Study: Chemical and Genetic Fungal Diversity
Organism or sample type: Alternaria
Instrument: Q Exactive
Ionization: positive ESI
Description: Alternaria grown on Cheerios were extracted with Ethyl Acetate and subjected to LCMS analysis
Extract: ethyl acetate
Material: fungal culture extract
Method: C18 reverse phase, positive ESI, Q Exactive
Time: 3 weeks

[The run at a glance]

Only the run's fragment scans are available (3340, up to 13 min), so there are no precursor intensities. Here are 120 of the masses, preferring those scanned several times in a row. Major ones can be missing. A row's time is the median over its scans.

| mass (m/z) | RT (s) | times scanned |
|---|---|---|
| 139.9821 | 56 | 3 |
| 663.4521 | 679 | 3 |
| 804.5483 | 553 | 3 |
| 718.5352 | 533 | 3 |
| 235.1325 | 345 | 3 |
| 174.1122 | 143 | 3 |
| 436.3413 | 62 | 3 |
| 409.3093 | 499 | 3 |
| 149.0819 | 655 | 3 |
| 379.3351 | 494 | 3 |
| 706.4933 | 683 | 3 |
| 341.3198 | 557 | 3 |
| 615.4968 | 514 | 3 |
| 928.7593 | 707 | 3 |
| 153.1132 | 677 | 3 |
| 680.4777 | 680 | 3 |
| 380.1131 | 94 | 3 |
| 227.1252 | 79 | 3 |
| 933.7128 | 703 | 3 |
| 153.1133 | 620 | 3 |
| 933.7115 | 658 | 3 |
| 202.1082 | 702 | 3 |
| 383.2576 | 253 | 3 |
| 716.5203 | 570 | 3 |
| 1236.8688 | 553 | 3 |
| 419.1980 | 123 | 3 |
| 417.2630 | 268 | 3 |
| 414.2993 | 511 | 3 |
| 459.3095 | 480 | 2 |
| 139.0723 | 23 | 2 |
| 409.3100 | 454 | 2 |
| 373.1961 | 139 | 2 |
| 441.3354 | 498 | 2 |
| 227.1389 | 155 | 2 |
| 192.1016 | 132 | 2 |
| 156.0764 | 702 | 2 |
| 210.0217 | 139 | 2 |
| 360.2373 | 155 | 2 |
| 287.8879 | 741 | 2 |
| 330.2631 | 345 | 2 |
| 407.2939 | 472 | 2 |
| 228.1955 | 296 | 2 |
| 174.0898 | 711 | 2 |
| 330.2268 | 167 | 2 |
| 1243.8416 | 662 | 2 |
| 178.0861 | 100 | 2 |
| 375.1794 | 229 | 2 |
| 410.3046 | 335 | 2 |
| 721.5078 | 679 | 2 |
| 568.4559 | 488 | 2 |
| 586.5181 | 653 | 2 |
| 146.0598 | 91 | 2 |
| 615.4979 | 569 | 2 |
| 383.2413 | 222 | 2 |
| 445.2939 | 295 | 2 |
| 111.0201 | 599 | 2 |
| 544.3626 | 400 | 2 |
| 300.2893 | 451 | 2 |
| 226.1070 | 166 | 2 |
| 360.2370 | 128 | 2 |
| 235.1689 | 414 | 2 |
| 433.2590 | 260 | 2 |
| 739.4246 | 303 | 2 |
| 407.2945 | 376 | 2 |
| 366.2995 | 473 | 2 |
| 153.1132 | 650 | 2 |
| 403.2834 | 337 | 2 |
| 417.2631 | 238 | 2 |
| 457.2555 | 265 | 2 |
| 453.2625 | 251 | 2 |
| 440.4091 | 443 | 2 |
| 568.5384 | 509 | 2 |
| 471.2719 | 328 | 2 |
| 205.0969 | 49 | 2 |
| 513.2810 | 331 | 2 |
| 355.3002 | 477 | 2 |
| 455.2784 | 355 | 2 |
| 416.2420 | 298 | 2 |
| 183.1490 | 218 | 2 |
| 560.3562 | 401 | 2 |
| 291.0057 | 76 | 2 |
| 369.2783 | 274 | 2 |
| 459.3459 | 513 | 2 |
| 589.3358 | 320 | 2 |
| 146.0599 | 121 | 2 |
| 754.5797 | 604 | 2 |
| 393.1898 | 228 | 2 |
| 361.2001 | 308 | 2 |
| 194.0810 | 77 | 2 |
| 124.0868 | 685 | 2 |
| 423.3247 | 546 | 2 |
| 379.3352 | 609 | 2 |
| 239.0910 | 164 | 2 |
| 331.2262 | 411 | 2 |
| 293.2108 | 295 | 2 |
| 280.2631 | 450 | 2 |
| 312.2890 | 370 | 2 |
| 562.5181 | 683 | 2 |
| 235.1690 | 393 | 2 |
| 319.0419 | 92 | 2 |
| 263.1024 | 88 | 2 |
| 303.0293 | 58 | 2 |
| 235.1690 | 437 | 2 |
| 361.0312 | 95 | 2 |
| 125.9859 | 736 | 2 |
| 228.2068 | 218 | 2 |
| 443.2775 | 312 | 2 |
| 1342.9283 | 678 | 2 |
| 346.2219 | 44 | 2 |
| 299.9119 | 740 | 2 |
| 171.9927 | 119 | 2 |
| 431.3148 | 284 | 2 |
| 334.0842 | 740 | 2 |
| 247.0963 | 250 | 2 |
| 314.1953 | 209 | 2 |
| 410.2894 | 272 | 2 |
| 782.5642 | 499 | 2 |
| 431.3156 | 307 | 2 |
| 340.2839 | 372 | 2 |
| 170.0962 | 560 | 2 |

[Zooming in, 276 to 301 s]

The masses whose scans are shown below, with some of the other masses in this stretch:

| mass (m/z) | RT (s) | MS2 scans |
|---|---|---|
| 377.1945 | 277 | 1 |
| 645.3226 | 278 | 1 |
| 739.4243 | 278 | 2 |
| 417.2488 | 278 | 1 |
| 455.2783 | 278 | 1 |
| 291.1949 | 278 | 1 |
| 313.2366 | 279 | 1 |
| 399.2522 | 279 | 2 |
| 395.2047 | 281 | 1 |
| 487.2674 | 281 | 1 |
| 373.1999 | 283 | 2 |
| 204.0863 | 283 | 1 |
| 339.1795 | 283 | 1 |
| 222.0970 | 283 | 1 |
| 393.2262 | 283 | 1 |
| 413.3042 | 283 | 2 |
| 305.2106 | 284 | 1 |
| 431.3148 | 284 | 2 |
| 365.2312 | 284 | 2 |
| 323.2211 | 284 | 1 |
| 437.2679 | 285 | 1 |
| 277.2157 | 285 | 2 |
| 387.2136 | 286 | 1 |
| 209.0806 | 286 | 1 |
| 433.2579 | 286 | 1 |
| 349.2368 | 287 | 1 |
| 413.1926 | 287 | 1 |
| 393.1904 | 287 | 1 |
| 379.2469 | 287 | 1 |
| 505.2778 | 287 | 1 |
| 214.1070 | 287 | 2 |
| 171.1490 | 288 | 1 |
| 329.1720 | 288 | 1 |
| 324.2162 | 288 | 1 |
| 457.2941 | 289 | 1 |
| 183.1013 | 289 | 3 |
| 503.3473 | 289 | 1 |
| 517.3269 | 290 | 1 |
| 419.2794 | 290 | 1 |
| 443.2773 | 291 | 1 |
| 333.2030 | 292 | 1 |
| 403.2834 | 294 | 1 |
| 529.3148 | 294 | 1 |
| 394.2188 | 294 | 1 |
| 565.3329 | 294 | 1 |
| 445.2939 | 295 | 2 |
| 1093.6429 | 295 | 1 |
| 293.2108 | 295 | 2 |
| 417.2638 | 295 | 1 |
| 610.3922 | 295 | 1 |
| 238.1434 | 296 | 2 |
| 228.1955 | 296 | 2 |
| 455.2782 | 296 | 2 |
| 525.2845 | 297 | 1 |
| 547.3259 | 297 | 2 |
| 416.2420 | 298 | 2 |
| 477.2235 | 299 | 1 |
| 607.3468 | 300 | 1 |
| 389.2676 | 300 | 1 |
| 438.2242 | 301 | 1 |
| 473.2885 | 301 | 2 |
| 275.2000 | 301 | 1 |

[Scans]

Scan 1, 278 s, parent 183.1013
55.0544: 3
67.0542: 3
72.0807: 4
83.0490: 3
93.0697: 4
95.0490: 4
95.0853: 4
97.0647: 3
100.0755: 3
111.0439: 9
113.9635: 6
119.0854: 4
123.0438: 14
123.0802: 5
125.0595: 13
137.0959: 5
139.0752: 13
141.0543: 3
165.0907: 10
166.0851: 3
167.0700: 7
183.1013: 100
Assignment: Likely formula C10H14O3 ([M+H]+, ion C10H15O3+).
Peak assignments:
  183.1013: precursor
  167.0700: C9H11O3+
  165.0907: C10H13O2+
  141.0543: C7H9O3+
  139.0752: C8H11O2+
  137.0959: C9H13O+
  125.0595: C7H9O2+
  123.0802: C8H11O+
  123.0438: C7H7O2+
  119.0854: C9H11+
  111.0439: C6H7O2+
  97.0647: C6H9O+
  95.0853: C7H11+
  95.0490: C6H7O+
  93.0697: C7H9+
  83.0490: C5H7O+
  67.0542: C5H7+
  55.0544: C4H7+

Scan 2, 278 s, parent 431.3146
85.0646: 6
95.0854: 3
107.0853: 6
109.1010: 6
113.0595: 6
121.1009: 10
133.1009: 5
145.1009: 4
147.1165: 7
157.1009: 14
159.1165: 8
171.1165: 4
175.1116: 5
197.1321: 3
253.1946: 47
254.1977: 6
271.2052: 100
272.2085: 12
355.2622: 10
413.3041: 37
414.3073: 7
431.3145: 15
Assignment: Composition C27H43O4+; not identified further.
Peak assignments:
  431.3145: precursor
  413.3041: C27H41O3+
  355.2622: C24H35O2+
  271.2052: C19H27O+
  253.1946: C19H25+
  175.1116: C12H15O+
  159.1165: C12H15+
  157.1009: C12H13+
  147.1165: C11H15+
  133.1009: C10H13+
  113.0595: C6H9O2+
  109.1010: C8H13+
  107.0853: C8H11+
  85.0646: C5H9O+

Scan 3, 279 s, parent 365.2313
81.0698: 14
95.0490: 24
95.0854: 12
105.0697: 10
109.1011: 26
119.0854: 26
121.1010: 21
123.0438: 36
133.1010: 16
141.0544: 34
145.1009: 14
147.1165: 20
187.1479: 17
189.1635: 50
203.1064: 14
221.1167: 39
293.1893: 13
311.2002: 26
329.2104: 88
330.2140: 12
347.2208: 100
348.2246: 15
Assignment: Composition C21H33O5+; not identified further.
Peak assignments:
  347.2208: C21H31O4+
  329.2104: C21H29O3+
  311.2002: C21H27O2+
  293.1893: C21H25O+
  221.1167: C13H17O3+
  203.1064: C13H15O2+
  189.1635: C14H21+
  187.1479: C14H19+
  147.1165: C11H15+
  145.1009: C11H13+
  141.0544: C7H9O3+
  133.1010: C10H13+
  123.0438: C7H7O2+
  119.0854: C9H11+
  109.1011: C8H13+
  105.0697: C8H9+
  95.0854: C7H11+
  95.0490: C6H7O+
  81.0698: C6H9+

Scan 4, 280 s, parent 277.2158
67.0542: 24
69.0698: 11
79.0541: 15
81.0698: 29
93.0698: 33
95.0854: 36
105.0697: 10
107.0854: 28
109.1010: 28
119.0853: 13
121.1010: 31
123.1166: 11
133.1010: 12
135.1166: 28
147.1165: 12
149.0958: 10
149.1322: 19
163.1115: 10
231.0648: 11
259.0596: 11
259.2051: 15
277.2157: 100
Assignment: Composition C18H29O2+; not identified further.
Peak assignments:
  277.2157: precursor
  259.2051: C18H27O+
  163.1115: C11H15O+
  149.1322: C11H17+
  149.0958: C10H13O+
  147.1165: C11H15+
  135.1166: C10H15+
  133.1010: C10H13+
  123.1166: C9H15+
  119.0853: C9H11+
  109.1010: C8H13+
  107.0854: C8H11+
  105.0697: C8H9+
  95.0854: C7H11+
  93.0698: C7H9+
  81.0698: C6H9+
  79.0541: C6H7+
  69.0698: C5H9+
  67.0542: C5H7+

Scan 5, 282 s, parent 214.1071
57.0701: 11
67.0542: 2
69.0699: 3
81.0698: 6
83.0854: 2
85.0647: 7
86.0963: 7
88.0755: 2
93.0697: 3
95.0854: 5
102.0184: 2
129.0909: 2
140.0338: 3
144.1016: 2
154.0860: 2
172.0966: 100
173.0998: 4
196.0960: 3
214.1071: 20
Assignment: Composition C10H16NO4+; not identified further.
Peak assignments:
  214.1071: precursor
  172.0966: C8H14NO3+
  95.0854: C7H11+
  86.0963: C5H12N+
  85.0647: C5H9O+
  81.0698: C6H9+
  57.0701: C4H9+

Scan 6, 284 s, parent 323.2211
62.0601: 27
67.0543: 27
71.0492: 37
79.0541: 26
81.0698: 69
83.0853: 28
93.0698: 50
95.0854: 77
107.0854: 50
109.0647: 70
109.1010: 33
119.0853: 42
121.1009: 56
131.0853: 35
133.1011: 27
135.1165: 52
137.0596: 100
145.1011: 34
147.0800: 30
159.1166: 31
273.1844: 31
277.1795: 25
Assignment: Composition C19H31O4+; not identified further.
Peak assignments:
  277.1795: C17H25O3+
  273.1844: C18H25O2+
  159.1166: C12H15+
  147.0800: C10H11O+
  145.1011: C11H13+
  137.0596: C8H9O2+
  135.1165: C10H15+
  133.1011: C10H13+
  131.0853: C10H11+
  119.0853: C9H11+
  109.1010: C8H13+
  109.0647: C7H9O+
  107.0854: C8H11+
  95.0854: C7H11+
  93.0698: C7H9+
  83.0853: C6H11+
  81.0698: C6H9+
  79.0541: C6H7+
  71.0492: C4H7O+
  67.0543: C5H7+

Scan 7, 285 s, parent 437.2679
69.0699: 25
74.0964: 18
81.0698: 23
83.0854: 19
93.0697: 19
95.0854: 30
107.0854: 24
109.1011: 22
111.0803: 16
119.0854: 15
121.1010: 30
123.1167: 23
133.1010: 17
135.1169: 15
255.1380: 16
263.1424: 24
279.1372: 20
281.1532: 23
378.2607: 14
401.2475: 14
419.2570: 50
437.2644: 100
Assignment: Losses from the precursor: H2O to 419.2570, 2 H2O to 401.2475. Small ions: 135.1169 C10H15+, 133.1010 C10H13+, 123.1167 C9H15+, 119.0854 C9H11+, 111.0803 C7H11O+, 109.1011 C8H13+, 107.0854 C8H11+, 95.0854 C7H11+, 93.0697 C7H9+, 83.0854 C6H11+, 81.0698 C6H9+, 74.0964 C4H12N+, 69.0699 C5H9+.

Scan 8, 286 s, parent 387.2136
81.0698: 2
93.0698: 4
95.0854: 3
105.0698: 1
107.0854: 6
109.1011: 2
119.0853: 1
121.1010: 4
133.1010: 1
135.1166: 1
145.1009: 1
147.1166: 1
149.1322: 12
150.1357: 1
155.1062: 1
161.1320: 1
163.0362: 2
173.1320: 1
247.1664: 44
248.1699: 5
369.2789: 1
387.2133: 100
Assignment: Likely formula C21H32O5 ([M+Na]+, ion C21H32NaO5+).
Peak assignments:
  387.2133: precursor
  247.1664: C14H24NaO2+
  149.1322: C11H17+
  109.1011: C8H13+
  107.0854: C8H11+
  95.0854: C7H11+
  93.0698: C7H9+
Ranked candidates for C21H32O5 [M+Na]+:
  Talarolutin B, CC1CC(=O)C2=C(O1)OC1(C)CCC3C(C)(C)C(O)CC(O)C3(C)C1C2 0.19
  Tricycloalternarene E, CC(CO)CCCC(C)C1=CCC2(C)OC3=C(CC12O)C(=O)C(O)CC3 0.04
  Tricycloalternarene 6b, CC(CCC(O)C(C)(C)O)C1=CCC2(C)OC3=C(CC12)C(=O)C(O)CC3 0.03
  Tricycloalternarene 6a, CC(CCC(O)C(C)(C)O)C1=CCC2(C)OC3=C(CC12)C(=O)CCC3O 0.03
  other 0.71

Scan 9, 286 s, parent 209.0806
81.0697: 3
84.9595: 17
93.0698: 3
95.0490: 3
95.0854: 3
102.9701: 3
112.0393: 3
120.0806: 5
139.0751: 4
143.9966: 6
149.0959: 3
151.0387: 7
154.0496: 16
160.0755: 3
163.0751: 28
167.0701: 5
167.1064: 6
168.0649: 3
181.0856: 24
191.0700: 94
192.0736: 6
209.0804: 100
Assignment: Likely formula C11H12O4 ([M+H]+, ion C11H13O4+).
Peak assignments:
  209.0804: precursor
  191.0700: C11H11O3+
  181.0856: C10H13O3+
  167.0701: C9H11O3+
  163.0751: C10H11O2+
  151.0387: C8H7O3+
  139.0751: C8H11O2+
Ranked candidates for C11H12O4 [M+H]+:
  6-Methoxymellein, COc1cc(O)c2c(c1)CC(C)OC2=O 0.06
  Monaschromone, Cc1c(O)cc2c(c1O)C(=O)OC(C)C2 0.04
  2,4-dihydroxy-3-methyl-6-(2-oxopropyl)benzaldehyde, CC(=O)Cc1cc(O)c(C)c(O)c1C=O 0.03
  other 0.87

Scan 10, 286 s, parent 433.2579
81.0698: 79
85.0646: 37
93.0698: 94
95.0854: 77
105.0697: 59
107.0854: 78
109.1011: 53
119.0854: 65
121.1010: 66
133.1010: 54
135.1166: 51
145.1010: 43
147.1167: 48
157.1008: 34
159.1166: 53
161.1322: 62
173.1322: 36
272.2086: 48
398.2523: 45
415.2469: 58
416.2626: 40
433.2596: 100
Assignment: Composition C25H37O6+; not identified further.
Peak assignments:
  433.2596: precursor
  415.2469: C25H35O5+
  173.1322: C13H17+
  161.1322: C12H17+
  159.1166: C12H15+
  157.1008: C12H13+
  147.1167: C11H15+
  145.1010: C11H13+
  135.1166: C10H15+
  133.1010: C10H13+
  119.0854: C9H11+
  109.1011: C8H13+
  107.0854: C8H11+
  105.0697: C8H9+
  95.0854: C7H11+
  93.0698: C7H9+
  85.0646: C5H9O+
  81.0698: C6H9+

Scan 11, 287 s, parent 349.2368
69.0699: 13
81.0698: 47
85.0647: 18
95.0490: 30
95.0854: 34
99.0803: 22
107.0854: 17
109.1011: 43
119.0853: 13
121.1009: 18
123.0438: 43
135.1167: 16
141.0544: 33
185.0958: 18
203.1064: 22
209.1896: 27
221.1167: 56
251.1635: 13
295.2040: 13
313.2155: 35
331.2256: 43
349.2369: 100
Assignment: Likely formula C21H32O4 ([M+H]+, ion C21H33O4+).
Peak assignments:
  349.2369: precursor
  331.2256: C21H31O3+
  313.2155: C21H29O2+
  251.1635: C15H23O3+
  221.1167: C13H17O3+
  209.1896: C14H25O+
  203.1064: C13H15O2+
  185.0958: C13H13O+
  141.0544: C7H9O3+
  135.1167: C10H15+
  123.0438: C7H7O2+
  119.0853: C9H11+
  109.1011: C8H13+
  107.0854: C8H11+
  99.0803: C6H11O+
  95.0854: C7H11+
  95.0490: C6H7O+
  85.0647: C5H9O+
  81.0698: C6H9+
  69.0699: C5H9+

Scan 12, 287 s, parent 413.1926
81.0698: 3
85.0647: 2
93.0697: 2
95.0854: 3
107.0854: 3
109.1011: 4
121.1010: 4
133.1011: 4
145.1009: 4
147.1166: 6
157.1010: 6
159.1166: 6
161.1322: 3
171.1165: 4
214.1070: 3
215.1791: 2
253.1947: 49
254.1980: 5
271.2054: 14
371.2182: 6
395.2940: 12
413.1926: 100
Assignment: Likely formula C22H30O6 ([M+Na]+, ion C22H30NaO6+).
Peak assignments:
  413.1926: precursor
  271.2054: C19H27O+
  253.1947: C19H25+
  215.1791: C16H23+
  171.1165: C13H15+
  161.1322: C12H17+
  159.1166: C12H15+
  157.1010: C12H13+
  147.1166: C11H15+
  145.1009: C11H13+
  133.1011: C10H13+
  109.1011: C8H13+
  107.0854: C8H11+
  95.0854: C7H11+
  93.0697: C7H9+
  85.0647: C5H9O+
  81.0698: C6H9+

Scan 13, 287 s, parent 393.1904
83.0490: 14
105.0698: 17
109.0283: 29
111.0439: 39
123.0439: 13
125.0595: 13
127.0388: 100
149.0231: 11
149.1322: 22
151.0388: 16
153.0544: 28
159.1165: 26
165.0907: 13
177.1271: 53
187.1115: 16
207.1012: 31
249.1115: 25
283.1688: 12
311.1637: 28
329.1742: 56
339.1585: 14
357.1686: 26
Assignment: Likely formula C21H28O7 ([M+H]+, ion C21H29O7+).
Peak assignments:
  357.1686: C21H25O5+
  339.1585: C21H23O4+
  329.1742: C20H25O4+
  311.1637: C20H23O3+
  283.1688: C19H23O2+
  249.1115: C14H17O4+
  207.1012: C12H15O3+
  187.1115: C13H15O+
  177.1271: C12H17O+
  165.0907: C10H13O2+
  159.1165: C12H15+
  153.0544: C8H9O3+
  151.0388: C8H7O3+
  149.1322: C11H17+
  149.0231: C8H5O3+
  127.0388: C6H7O3+
  125.0595: C7H9O2+
  123.0439: C7H7O2+
  111.0439: C6H7O2+
  109.0283: C6H5O2+
  105.0698: C8H9+
  83.0490: C5H7O+

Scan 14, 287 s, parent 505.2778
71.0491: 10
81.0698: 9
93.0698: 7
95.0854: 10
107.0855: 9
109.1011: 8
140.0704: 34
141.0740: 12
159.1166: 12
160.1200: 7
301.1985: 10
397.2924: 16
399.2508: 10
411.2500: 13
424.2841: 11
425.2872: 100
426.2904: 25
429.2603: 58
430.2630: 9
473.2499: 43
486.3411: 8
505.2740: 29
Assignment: Tentative composition C28H41O8+. A better scan would help confirm this.

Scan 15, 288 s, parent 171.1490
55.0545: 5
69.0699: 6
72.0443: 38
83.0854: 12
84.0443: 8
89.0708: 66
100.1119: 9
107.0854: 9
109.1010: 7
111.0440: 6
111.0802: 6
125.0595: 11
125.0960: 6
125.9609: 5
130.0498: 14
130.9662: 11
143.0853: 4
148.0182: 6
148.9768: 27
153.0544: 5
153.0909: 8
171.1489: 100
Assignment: Tentative composition C9H19N2O+.
Peak assignments:
  171.1489: precursor
  125.0960: C8H13O+
  111.0802: C7H11O+
  109.1010: C8H13+
  107.0854: C8H11+
  100.1119: C6H14N+
  89.0708: C3H9N2O+
  84.0443: C4H6NO+
  83.0854: C6H11+
  72.0443: C3H6NO+
  69.0699: C5H9+
  55.0545: C4H7+
Ranked candidates for C9H18N2O [M+H]+:
  3-Cyclohexyl-1,1-dimethylurea, CN(C)C(=O)NC1CCCCC1 0.37
  other 0.63

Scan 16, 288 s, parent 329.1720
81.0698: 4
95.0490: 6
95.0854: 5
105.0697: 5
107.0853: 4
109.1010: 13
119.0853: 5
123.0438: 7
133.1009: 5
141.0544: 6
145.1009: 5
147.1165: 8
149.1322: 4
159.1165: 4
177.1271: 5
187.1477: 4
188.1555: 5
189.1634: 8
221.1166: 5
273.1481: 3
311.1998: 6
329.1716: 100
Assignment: Likely formula C18H26O4 ([M+Na]+, ion C18H26NaO4+).
Peak assignments:
  329.1716: precursor
  273.1481: C17H21O3+
  221.1166: C13H17O3+
  189.1634: C14H21+
  188.1555: C14H20+•
  187.1477: C14H19+
  177.1271: C12H17O+
  159.1165: C12H15+
  149.1322: C11H17+
  147.1165: C11H15+
  145.1009: C11H13+
  141.0544: C7H9O3+
  133.1009: C10H13+
  123.0438: C7H7O2+
  119.0853: C9H11+
  109.1010: C8H13+
  107.0853: C8H11+
  105.0697: C8H9+
  95.0854: C7H11+
  95.0490: C6H7O+
  81.0698: C6H9+

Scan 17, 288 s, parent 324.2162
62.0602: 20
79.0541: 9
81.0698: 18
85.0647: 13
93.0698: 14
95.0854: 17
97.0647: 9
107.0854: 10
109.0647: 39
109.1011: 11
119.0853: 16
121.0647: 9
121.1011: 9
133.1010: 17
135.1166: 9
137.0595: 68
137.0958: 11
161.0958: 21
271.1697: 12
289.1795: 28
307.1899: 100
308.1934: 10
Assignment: Comes out with scan 16, and together they fit one molecule, C18H26O4, as [M+Na]+ there and [M+NH4]+ here. So this ion is probably C18H30NO4+.
Peak assignments:
  307.1899: C18H27O4+
  289.1795: C18H25O3+
  271.1697: C18H23O2+
  161.0958: C11H13O+
  137.0958: C9H13O+
  137.0595: C8H9O2+
  135.1166: C10H15+
  133.1010: C10H13+
  121.0647: C8H9O+
  119.0853: C9H11+
  109.1011: C8H13+
  109.0647: C7H9O+
  107.0854: C8H11+
  97.0647: C6H9O+
  95.0854: C7H11+
  93.0698: C7H9+
  85.0647: C5H9O+
  81.0698: C6H9+
  79.0541: C6H7+

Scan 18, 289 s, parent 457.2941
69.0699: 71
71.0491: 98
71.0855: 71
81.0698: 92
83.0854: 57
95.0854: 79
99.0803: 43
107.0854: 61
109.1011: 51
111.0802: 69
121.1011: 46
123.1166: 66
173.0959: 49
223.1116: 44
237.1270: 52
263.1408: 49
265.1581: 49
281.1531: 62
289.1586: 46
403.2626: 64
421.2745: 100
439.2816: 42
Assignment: Composition C28H41O5+; not identified further.
Peak assignments:
  421.2745: C28H37O3+
  403.2626: C28H35O2+
  281.1531: C19H21O2+
  265.1581: C19H21O+
  237.1270: C17H17O+
  223.1116: C16H15O+
  173.0959: C12H13O+
  123.1166: C9H15+
  111.0802: C7H11O+
  109.1011: C8H13+
  107.0854: C8H11+
  99.0803: C6H11O+
  95.0854: C7H11+
  83.0854: C6H11+
  81.0698: C6H9+
  71.0855: C5H11+
  71.0491: C4H7O+
  69.0699: C5H9+

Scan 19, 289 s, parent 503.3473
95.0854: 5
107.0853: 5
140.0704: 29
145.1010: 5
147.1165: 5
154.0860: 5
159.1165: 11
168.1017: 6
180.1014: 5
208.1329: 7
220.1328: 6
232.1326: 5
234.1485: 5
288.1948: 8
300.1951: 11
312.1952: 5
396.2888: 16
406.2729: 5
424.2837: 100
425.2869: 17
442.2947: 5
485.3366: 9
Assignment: Composition C29H47N2O5+; not identified further.
Peak assignments:
  485.3366: C29H45N2O4+
  442.2947: C27H40NO4+
  424.2837: C27H38NO3+
  406.2729: C27H36NO2+
  396.2888: C26H38NO2+
  312.1952: C20H26NO2+
  300.1951: C19H26NO2+
  288.1948: C18H26NO2+
  234.1485: C14H20NO2+
  232.1326: C14H18NO2+
  220.1328: C13H18NO2+
  208.1329: C12H18NO2+
  180.1014: C10H14NO2+
  168.1017: C9H14NO2+
  159.1165: C12H15+
  154.0860: C8H12NO2+
  147.1165: C11H15+
  145.1010: C11H13+
  140.0704: C7H10NO2+
  107.0853: C8H11+
  95.0854: C7H11+

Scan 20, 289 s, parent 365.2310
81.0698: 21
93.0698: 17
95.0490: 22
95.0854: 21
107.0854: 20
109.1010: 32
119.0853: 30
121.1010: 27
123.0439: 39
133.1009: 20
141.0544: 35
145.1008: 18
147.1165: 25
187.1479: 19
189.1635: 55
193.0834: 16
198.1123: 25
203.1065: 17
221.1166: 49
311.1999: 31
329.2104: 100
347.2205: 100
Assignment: Composition C21H33O5+; not identified further.
Peak assignments:
  347.2205: C21H31O4+
  329.2104: C21H29O3+
  311.1999: C21H27O2+
  221.1166: C13H17O3+
  203.1065: C13H15O2+
  189.1635: C14H21+
  187.1479: C14H19+
  147.1165: C11H15+
  145.1008: C11H13+
  141.0544: C7H9O3+
  133.1009: C10H13+
  123.0439: C7H7O2+
  119.0853: C9H11+
  109.1010: C8H13+
  107.0854: C8H11+
  95.0854: C7H11+
  95.0490: C6H7O+
  93.0698: C7H9+
  81.0698: C6H9+

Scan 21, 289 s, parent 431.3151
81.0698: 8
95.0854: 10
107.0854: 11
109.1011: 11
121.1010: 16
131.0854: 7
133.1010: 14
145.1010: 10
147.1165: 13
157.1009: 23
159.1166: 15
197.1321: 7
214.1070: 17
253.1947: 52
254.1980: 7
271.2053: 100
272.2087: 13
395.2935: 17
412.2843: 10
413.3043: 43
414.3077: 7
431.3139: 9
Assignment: Level 3: related to the [M+H]+ ion of diosgenin, CC1CCC2(OC1)OC1CC3C4CC=C5CC(O)CCC5(C)C4CCC3(C)C1C2C, with +O (+15.9949 Da). 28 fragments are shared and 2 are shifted. So [M+H]+ of C27H42O4. Treat the relationship as a lead only.
Peak assignments:
  431.3139: precursor
  271.2053: C19H27O+
  253.1947: C19H25+
  197.1321: C15H17+
  159.1166: C12H15+
  157.1009: C12H13+
  147.1165: C11H15+
  145.1010: C11H13+
  133.1010: C10H13+
  131.0854: C10H11+
  109.1011: C8H13+
  107.0854: C8H11+
  95.0854: C7H11+
  81.0698: C6H9+

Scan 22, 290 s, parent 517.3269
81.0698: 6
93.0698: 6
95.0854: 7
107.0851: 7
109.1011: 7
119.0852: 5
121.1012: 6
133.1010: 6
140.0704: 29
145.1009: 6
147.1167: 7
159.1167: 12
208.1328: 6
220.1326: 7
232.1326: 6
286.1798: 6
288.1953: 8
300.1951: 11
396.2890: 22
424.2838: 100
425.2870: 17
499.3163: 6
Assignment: Likely formula C29H44N2O6 ([M+H]+, ion C29H45N2O6+).
Peak assignments:
  499.3163: C29H43N2O5+
  424.2838: C27H38NO3+
  396.2890: C26H38NO2+
  300.1951: C19H26NO2+
  288.1953: C18H26NO2+
  286.1798: C18H24NO2+
  232.1326: C14H18NO2+
  220.1326: C13H18NO2+
  208.1328: C12H18NO2+
  159.1167: C12H15+
  147.1167: C11H15+
  145.1009: C11H13+
  140.0704: C7H10NO2+
  133.1010: C10H13+
  119.0852: C9H11+
  109.1011: C8H13+
  107.0851: C8H11+
  95.0854: C7H11+
  93.0698: C7H9+
  81.0698: C6H9+

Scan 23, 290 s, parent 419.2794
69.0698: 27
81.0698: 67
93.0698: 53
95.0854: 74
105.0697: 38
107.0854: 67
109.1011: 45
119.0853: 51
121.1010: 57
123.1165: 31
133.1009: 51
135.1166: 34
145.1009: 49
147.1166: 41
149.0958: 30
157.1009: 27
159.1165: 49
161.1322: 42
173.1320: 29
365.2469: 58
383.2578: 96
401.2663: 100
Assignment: Likely formula C25H38O5 ([M+H]+, ion C25H39O5+).
Peak assignments:
  383.2578: C25H35O3+
  365.2469: C25H33O2+
  173.1320: C13H17+
  161.1322: C12H17+
  159.1165: C12H15+
  157.1009: C12H13+
  149.0958: C10H13O+
  147.1166: C11H15+
  145.1009: C11H13+
  135.1166: C10H15+
  133.1009: C10H13+
  123.1165: C9H15+
  119.0853: C9H11+
  109.1011: C8H13+
  107.0854: C8H11+
  105.0697: C8H9+
  95.0854: C7H11+
  93.0698: C7H9+
  81.0698: C6H9+
  69.0698: C5H9+

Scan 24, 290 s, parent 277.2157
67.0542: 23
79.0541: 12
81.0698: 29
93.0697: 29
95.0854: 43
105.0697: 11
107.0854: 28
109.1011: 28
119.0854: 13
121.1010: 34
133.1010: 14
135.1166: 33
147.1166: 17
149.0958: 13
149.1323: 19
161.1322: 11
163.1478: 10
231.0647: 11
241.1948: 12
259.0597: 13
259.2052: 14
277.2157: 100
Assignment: Composition C18H29O2+; not identified further. Likely class: Fatty Acyls.
Peak assignments:
  277.2157: precursor
  259.2052: C18H27O+
  241.1948: C18H25+
  163.1478: C12H19+
  161.1322: C12H17+
  149.1323: C11H17+
  149.0958: C10H13O+
  147.1166: C11H15+
  135.1166: C10H15+
  133.1010: C10H13+
  119.0854: C9H11+
  109.1011: C8H13+
  107.0854: C8H11+
  105.0697: C8H9+
  95.0854: C7H11+
  93.0697: C7H9+
  81.0698: C6H9+
  79.0541: C6H7+
  67.0542: C5H7+

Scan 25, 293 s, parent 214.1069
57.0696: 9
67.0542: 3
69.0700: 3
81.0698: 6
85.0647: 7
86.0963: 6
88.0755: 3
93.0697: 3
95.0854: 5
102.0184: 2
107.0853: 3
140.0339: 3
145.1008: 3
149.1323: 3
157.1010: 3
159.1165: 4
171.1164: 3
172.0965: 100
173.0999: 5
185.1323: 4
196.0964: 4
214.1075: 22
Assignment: Composition C10H16NO4+; not identified further.
Peak assignments:
  214.1075: precursor
  172.0965: C8H14NO3+
  95.0854: C7H11+
  86.0963: C5H12N+
  85.0647: C5H9O+
  81.0698: C6H9+
  57.0696: C4H9+

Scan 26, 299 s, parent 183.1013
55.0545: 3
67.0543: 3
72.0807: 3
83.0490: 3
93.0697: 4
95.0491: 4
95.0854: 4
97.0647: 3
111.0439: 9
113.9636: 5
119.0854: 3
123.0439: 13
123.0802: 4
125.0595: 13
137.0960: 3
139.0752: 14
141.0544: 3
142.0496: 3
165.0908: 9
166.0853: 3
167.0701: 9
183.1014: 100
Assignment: Likely formula C10H14O3 ([M+H]+, ion C10H15O3+).
Peak assignments:
  183.1014: precursor
  167.0701: C9H11O3+
  165.0908: C10H13O2+
  141.0544: C7H9O3+
  139.0752: C8H11O2+
  137.0960: C9H13O+
  125.0595: C7H9O2+
  123.0802: C8H11O+
  123.0439: C7H7O2+
  119.0854: C9H11+
  111.0439: C6H7O2+
  97.0647: C6H9O+
  95.0854: C7H11+
  95.0491: C6H7O+
  93.0697: C7H9+
  83.0490: C5H7O+
  67.0543: C5H7+
  55.0545: C4H7+

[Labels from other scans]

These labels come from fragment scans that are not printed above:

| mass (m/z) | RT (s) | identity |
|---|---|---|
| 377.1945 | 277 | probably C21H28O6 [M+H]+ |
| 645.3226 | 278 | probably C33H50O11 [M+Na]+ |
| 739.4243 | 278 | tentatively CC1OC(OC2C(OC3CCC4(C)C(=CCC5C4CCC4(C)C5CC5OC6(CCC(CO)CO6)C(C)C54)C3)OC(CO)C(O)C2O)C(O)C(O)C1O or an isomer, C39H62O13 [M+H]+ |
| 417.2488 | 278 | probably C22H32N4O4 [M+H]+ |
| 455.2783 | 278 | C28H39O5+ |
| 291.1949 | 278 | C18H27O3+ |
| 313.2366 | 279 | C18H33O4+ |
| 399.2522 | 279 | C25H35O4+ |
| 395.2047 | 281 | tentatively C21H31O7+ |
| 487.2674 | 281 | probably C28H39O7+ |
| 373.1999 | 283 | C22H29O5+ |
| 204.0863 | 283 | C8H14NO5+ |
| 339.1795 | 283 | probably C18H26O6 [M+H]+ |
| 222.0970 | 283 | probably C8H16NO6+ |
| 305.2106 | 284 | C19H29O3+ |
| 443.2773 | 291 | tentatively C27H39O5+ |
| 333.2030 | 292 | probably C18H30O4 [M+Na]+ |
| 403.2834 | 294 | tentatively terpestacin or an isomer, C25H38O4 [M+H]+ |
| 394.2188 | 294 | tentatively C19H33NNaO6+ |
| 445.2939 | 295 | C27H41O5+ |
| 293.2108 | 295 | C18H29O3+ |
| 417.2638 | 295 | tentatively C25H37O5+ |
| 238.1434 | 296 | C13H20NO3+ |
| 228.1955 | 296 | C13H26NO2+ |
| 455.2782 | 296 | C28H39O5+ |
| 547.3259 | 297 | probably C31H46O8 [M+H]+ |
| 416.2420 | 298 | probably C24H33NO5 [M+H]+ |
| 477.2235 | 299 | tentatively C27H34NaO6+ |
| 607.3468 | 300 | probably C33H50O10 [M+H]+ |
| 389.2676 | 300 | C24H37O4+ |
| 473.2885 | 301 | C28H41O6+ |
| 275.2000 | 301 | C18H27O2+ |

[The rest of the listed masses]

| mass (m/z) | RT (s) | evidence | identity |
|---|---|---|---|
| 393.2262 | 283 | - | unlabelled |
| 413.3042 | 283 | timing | probably [M+H-H2O]+ of the molecule that gives 431.3148 (C27H42O4) |
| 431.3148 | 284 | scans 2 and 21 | probably C27H42O4 [M+H]+ |
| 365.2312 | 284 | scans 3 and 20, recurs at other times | C21H33O5+ (perhaps background, or a peak's tail) |
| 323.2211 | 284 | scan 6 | C19H31O4+ |
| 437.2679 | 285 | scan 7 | unlabelled |
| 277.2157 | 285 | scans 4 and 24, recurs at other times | C18H29O2+ (perhaps background, or a peak's tail) |
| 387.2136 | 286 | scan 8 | probably C21H32O5 [M+Na]+ |
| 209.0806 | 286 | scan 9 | probably C11H12O4 [M+H]+ |
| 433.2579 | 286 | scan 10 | C25H37O6+ |
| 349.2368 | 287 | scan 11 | probably C21H32O4 [M+H]+ |
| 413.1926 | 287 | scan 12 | probably C22H30O6 [M+Na]+ |
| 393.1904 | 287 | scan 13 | probably C21H28O7 [M+H]+ |
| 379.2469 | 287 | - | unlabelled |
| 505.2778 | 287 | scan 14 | tentatively C28H41O8+ |
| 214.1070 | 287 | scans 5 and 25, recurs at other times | C10H16NO4+ (perhaps background, or a peak's tail) |
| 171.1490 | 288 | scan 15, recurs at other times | tentatively C9H19N2O+ (perhaps background, or a peak's tail) |
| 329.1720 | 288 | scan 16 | probably C18H26O4 [M+Na]+ |
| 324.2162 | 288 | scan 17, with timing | probably [M+NH4]+ of the molecule that gives 329.1720 (C18H26O4) |
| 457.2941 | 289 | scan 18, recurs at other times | C28H41O5+ (perhaps background, or a peak's tail) |
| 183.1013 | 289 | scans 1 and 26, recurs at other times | probably C10H14O3 [M+H]+ (perhaps background, or a peak's tail) |
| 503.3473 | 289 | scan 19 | C29H47N2O5+ |
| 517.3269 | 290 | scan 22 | probably C29H44N2O6 [M+H]+ |
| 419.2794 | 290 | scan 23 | probably C25H38O5 [M+H]+ |
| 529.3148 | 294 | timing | probably [M+H-H2O]+ of the molecule that gives 547.3259 (C31H46O8) |
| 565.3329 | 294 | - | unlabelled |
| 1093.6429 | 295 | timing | probably [2M+H]+ of the molecule that gives 547.3259 (C31H46O8) |
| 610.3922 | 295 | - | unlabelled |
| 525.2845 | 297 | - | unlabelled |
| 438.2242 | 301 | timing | probably [M+Na]+ of the molecule that gives 416.2420 (C24H33NO5) |

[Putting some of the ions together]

- At 284 s, 2 masses probably come from one molecule, C27H42O4: 431.3148 [M+H]+ and 413.3042 [M+H-H2O]+.
- At 288 s, 2 masses probably come from one molecule, C18H26O4: 329.1720 [M+Na]+ and 324.2162 [M+NH4]+.
- At 297 s, 3 masses probably come from one molecule, C31H46O8: 547.3259 [M+H]+, 529.3148 [M+H-H2O]+ and 1093.6429 [2M+H]+.
- At 298 s, 2 masses probably come from one molecule, C24H33NO5: 416.2420 [M+H]+ and 438.2242 [M+Na]+.